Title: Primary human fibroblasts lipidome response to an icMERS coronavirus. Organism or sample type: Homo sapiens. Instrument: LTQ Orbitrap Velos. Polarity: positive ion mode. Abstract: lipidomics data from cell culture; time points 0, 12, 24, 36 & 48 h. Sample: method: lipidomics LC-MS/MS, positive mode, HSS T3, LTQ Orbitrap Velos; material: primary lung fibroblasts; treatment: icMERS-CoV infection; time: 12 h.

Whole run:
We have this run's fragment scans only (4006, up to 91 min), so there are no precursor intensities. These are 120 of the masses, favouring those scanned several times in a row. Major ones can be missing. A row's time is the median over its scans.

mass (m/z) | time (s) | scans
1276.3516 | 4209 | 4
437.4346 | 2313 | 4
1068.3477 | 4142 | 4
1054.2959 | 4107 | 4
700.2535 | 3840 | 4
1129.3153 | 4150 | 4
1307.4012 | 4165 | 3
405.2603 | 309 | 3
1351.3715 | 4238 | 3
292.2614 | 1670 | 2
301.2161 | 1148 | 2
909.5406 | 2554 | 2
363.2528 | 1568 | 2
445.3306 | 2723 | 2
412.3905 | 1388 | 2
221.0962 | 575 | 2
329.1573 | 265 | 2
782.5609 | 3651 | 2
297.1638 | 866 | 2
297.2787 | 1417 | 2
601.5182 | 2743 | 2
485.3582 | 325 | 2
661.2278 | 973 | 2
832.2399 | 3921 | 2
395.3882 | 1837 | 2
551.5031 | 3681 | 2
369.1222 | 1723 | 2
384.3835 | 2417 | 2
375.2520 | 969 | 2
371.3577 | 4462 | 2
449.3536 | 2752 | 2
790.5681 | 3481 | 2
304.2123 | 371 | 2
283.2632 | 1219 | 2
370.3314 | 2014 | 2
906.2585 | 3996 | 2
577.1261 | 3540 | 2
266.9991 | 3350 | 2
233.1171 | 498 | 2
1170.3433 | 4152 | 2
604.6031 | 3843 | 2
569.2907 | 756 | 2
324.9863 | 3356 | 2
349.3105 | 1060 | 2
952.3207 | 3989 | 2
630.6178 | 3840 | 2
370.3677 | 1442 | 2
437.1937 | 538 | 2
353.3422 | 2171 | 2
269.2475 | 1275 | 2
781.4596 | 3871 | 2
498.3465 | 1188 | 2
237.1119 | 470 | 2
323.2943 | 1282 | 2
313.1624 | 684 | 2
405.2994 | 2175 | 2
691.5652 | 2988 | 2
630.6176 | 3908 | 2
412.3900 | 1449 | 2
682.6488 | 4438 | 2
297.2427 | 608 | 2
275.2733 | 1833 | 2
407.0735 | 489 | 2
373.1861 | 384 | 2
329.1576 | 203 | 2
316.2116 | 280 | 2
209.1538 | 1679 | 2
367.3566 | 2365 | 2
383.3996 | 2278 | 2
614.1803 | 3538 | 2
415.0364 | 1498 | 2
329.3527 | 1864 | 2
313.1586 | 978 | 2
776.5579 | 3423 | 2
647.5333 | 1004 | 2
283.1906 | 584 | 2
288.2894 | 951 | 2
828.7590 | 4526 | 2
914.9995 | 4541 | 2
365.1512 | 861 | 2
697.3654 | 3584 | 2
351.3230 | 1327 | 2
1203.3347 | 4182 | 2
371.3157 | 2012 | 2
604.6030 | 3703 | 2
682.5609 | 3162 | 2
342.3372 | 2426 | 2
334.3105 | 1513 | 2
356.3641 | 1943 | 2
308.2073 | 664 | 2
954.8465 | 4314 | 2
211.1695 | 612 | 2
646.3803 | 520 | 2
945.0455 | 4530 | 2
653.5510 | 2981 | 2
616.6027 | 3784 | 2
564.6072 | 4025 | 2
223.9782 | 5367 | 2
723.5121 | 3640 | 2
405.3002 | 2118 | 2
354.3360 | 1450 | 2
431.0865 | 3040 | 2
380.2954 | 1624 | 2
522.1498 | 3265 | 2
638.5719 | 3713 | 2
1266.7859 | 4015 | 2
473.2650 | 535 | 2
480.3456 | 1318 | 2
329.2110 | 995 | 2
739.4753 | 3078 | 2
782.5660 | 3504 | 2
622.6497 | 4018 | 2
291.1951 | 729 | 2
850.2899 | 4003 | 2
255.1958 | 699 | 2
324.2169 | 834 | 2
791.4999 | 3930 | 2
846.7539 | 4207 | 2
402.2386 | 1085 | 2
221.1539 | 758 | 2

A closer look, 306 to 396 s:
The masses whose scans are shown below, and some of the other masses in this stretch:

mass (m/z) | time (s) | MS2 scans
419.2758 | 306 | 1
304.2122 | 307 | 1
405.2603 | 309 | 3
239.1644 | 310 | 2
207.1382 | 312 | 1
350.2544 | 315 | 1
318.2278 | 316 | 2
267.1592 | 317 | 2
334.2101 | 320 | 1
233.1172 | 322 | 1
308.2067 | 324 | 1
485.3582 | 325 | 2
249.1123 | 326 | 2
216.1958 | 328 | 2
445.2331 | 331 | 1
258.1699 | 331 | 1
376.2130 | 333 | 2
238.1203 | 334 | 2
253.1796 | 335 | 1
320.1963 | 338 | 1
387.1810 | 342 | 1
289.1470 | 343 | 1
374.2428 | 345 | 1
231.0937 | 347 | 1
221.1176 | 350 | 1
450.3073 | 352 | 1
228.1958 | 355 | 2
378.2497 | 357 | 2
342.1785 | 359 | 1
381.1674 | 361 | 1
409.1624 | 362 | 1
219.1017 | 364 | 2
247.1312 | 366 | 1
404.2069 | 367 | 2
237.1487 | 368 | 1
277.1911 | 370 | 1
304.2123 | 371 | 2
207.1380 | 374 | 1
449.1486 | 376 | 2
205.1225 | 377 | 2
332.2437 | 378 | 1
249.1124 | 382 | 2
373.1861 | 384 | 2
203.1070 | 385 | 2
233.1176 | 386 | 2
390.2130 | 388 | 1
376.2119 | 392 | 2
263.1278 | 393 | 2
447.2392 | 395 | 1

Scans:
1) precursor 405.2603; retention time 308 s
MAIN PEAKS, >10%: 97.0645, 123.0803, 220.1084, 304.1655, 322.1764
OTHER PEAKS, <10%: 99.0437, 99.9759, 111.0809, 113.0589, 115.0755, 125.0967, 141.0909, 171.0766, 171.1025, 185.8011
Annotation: By mass alone: 171.0766 C7H11N2O3+, 141.0909 C8H13O2+, 125.0967 C8H13O+, 123.0803 C8H11O+, 115.0755 C6H11O2+, 111.0809 C7H11O+, 97.0645 C6H9O+. Formula candidates: C19H37N2O7+ 0.20.

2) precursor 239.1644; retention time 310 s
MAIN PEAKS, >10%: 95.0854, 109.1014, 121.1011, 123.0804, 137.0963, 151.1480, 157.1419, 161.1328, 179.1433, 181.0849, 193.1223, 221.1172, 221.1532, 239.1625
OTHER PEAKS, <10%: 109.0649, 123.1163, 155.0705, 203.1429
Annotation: Losses from the precursor: H2O to 221.1532, C2H6O to 193.1223, C2H4O2 to 179.1433. By mass alone: 161.1328 C12H17+, 155.0705 C8H11O3+, 151.1480 C11H19+, 137.0963 C9H13O+, 123.1163 C9H15+, 123.0804 C8H11O+, 121.1011 C9H13+, 109.1014 C8H13+, 109.0649 C7H9O+, 95.0854 C7H11+.

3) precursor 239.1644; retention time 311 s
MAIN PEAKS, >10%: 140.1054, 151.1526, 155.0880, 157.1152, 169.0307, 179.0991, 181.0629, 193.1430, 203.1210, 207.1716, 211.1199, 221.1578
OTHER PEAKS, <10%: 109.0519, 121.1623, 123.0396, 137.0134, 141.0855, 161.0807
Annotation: Ion formula C14H23O3+; adduct and structure open. A better scan would help confirm this. Some main peaks are unassigned, so the spectrum may be mixed.

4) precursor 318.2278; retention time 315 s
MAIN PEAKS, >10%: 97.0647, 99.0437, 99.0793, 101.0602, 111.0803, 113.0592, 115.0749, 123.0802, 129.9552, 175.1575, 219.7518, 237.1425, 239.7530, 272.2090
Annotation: Best ion formula, uncertain: C16H32NO5+. Confidence 0.61.
Peak formulas, by exact mass:
123.0802 C8H11O+
115.0749 C6H11O2+
113.0592 C6H9O2+
111.0803 C7H11O+
101.0602 C5H9O2+
99.0437 C5H7O2+
97.0647 C6H9O+

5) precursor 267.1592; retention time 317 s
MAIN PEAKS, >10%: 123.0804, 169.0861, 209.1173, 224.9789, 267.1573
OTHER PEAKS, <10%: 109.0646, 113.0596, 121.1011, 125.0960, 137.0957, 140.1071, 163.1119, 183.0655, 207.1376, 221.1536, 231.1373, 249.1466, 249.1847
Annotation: Losses from the precursor: 2 H2O to 231.1373, CH2O2 to 221.1536, C2H4O2 to 207.1376, C6H10O4 to 121.1011. By mass alone: 163.1119 C11H15O+, 125.0960 C8H13O+, 123.0804 C8H11O+, 121.1011 C9H13+, 113.0596 C6H9O2+, 109.0646 C7H9O+.

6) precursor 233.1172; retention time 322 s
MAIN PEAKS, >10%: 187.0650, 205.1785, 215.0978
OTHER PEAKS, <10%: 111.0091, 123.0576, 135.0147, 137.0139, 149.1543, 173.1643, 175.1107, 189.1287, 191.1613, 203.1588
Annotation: Ion formula C14H17O3+; adduct and structure open. A better scan would help confirm this. Some main peaks are unassigned, so the spectrum may be mixed.

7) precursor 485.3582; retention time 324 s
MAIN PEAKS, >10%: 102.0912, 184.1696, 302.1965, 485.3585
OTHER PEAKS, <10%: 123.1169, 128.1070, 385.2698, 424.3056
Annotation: [M+H]+ of C26H48N2O6, probably CC1(C)CC(OC(=O)CCC(=O)OC2CC(C)(C)N(CCO)C(C)(C)C2)CC(C)(C)N1CCO. Confidence 0.71. Class: Piperidines.
Ranked candidates for C26H48N2O6 [M+H]+:
0.71 CC1(C)CC(OC(=O)CCC(=O)OC2CC(C)(C)N(CCO)C(C)(C)C2)CC(C)(C)N1CCO
0.04 CCON1C(C)(C)CC(OC(=O)CCC(=O)OC2CC(C)(C)N(OCC)C(C)(C)C2)CC1(C)C
0.25 other
Peak formulas, by exact mass:
485.3585 C26H49N2O6+ precursor
424.3056 C24H42NO5+
302.1965 C15H28NO5+ from *OC(=O)CCC(=O)OC1CC(C)(C)N(CCO)C(C)(C)C1
184.1696 C11H22NO+ from *C1CC(C)(C)N(CCO)C(C)(C)C1
128.1070 C7H14NO+
123.1169 C9H15+
102.0912 C5H12NO+

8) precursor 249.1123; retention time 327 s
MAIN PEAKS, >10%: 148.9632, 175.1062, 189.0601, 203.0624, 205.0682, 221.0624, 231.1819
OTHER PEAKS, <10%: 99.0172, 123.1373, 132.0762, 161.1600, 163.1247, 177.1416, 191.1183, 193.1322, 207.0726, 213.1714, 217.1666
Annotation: Ion formula C14H17O4+; adduct and structure open. A better scan would help confirm this. Some main peaks are unassigned, so the spectrum may be mixed.

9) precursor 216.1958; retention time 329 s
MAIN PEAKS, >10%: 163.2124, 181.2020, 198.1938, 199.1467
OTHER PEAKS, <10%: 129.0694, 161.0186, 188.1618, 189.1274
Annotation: Best ion formula, uncertain: C12H26NO2+. Some main peaks are unassigned, so the spectrum may be mixed.

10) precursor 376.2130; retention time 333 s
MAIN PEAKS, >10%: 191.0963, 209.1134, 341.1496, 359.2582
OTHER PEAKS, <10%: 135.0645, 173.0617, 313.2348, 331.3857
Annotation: Ion formula C21H30NO5+; adduct and structure open. A better scan would help confirm this. Some main peaks are unassigned, so the spectrum may be mixed.

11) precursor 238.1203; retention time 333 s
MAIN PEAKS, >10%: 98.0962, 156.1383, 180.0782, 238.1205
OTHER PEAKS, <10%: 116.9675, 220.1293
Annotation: By mass alone: 156.1383 C9H18NO+, 98.0962 C6H12N+. Formula candidates: C9H21NO4P+ 0.49.

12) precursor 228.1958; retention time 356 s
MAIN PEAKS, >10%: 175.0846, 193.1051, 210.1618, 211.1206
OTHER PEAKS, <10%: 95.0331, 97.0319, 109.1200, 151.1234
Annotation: Ion formula C13H26NO2+; adduct and structure open. A better scan would help confirm this. Some main peaks are unassigned, so the spectrum may be mixed.

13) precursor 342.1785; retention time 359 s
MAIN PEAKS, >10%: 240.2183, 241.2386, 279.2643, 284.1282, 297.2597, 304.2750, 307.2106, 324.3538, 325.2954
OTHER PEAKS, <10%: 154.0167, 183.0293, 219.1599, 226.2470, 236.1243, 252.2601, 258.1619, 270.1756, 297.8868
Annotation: Best ion formula, uncertain: C17H25N3NaO3+. This ion alone may not settle the call. Some main peaks are unassigned, so the spectrum may be mixed.

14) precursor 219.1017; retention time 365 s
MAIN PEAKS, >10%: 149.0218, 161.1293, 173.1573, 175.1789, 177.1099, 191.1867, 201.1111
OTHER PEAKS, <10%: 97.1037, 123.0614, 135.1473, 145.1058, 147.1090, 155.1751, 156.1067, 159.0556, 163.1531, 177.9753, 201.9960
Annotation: Ion formula C13H15O3+; adduct and structure open. A better scan would help confirm this. Some main peaks are unassigned, so the spectrum may be mixed.

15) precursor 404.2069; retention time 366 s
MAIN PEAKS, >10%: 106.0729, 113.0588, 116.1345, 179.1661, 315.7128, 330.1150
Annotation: Best ion formula, uncertain: C22H30NO6+.

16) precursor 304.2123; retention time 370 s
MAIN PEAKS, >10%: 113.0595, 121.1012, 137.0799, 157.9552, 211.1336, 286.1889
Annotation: By mass alone: 113.0595 C6H9O2+. Formula candidates: C15H30NO5+ 0.36.

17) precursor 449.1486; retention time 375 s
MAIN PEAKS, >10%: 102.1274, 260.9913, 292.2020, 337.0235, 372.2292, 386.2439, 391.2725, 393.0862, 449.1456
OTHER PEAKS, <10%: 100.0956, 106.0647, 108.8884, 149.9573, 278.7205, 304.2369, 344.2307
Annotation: Losses from the precursor: C4H8 to 393.0862. By mass alone: 106.0647 C7H8N+, 102.1274 C6H16N+.

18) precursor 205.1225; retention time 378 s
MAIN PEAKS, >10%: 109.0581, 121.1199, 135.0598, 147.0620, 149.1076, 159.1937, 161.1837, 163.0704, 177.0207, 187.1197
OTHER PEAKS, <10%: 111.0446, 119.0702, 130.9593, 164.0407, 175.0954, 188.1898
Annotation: Ion formula C13H17O2+; adduct and structure open. A better scan would help confirm this. Some main peaks are unassigned, so the spectrum may be mixed.

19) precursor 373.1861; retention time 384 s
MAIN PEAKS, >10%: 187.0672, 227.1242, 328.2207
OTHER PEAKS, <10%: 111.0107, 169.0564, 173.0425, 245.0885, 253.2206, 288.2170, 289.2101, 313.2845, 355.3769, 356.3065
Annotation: Ion formula C18H29O8+; adduct and structure open. A better scan would help confirm this. Some main peaks are unassigned, so the spectrum may be mixed.

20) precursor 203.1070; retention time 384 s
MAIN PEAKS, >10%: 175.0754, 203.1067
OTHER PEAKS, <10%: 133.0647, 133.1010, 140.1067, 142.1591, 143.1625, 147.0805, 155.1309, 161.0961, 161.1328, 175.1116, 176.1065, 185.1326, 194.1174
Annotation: Best ion formula, uncertain: C13H15O2+. The call may need more than this one scan. Confidence 0.82.
Peak formulas, by exact mass:
203.1067 C13H15O2+ precursor
175.1116 C12H15O+
175.0754 C11H11O2+
161.0961 C11H13O+
147.0805 C10H11O+
133.1010 C10H13+
133.0647 C9H9O+

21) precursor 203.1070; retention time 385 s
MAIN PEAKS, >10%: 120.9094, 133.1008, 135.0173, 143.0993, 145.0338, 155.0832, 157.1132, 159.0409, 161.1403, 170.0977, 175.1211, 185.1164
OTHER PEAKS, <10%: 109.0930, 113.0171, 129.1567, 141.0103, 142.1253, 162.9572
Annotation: By mass alone: 133.1008 C10H13+.

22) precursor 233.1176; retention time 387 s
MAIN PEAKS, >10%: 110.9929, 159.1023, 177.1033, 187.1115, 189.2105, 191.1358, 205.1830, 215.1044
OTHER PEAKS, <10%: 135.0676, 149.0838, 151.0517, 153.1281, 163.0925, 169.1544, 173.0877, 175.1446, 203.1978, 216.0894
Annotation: Best ion formula, uncertain: C14H17O3+. Some main peaks are unassigned, so the spectrum may be mixed.

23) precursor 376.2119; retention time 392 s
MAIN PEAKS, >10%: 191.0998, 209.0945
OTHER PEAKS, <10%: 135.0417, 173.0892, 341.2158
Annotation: Ion formula C21H30NO5+; adduct and structure open. A better scan would help confirm this. Some main peaks are unassigned, so the spectrum may be mixed.

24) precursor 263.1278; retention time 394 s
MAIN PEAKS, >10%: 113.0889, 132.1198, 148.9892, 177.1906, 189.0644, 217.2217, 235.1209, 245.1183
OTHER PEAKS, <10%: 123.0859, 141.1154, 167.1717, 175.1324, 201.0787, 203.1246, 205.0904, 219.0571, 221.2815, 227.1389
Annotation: Best ion formula, uncertain: C15H19O4+. Some main peaks are unassigned, so the spectrum may be mixed.

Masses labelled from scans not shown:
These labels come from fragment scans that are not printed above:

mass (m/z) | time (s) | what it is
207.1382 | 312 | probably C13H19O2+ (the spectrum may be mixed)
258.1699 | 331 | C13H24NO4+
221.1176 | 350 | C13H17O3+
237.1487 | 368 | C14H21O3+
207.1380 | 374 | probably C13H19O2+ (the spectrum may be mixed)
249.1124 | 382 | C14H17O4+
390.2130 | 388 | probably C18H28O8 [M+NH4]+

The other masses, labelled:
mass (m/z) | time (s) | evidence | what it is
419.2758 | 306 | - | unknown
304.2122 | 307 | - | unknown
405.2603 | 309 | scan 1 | unknown
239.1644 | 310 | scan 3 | probably C14H23O3+ (the spectrum may be mixed)
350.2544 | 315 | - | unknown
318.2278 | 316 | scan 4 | tentatively C16H32NO5+
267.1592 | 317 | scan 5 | unknown
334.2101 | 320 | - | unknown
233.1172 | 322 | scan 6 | probably C14H17O3+ (the spectrum may be mixed)
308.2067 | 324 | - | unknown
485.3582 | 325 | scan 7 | likely CC1(C)CC(OC(=O)CCC(=O)OC2CC(C)(C)N(CCO)C(C)(C)C2)CC(C)(C)N1CCO, C26H48N2O6 [M+H]+, usually a lab contaminant
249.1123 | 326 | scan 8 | probably C14H17O4+ (the spectrum may be mixed)
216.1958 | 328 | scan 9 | tentatively C12H26NO2+ (the spectrum may be mixed)
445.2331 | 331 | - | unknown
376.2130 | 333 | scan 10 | probably C21H30NO5+ (the spectrum may be mixed)
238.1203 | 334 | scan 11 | unknown
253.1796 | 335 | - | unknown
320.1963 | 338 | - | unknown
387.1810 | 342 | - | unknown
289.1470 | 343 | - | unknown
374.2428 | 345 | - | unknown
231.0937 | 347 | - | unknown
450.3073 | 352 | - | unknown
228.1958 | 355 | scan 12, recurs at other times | probably C13H26NO2+ (the spectrum may be mixed) (perhaps background, or a peak's tail)
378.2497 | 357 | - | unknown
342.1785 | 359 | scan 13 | tentatively C17H25N3NaO3+ (the spectrum may be mixed)
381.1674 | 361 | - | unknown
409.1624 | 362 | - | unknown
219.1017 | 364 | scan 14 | probably C13H15O3+ (the spectrum may be mixed)
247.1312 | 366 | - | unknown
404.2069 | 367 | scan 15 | tentatively C22H30NO6+
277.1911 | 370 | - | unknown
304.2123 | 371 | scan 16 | unknown
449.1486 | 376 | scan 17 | unknown
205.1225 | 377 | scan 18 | probably C13H17O2+ (the spectrum may be mixed)
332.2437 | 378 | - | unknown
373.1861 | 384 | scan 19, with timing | probably [M+H]+ of the molecule that gives 390.2130 (C18H28O8)
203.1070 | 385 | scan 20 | tentatively C13H15O2+
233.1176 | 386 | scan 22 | tentatively C14H17O3+ (the spectrum may be mixed)
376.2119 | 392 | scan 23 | probably C21H30NO5+ (the spectrum may be mixed)
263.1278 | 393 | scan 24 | tentatively C15H19O4+ (the spectrum may be mixed)
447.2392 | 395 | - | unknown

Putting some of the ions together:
- At 388 s, 2 masses probably come from one molecule, C18H28O8: 390.2130 [M+NH4]+ and 373.1861 [M+H]+.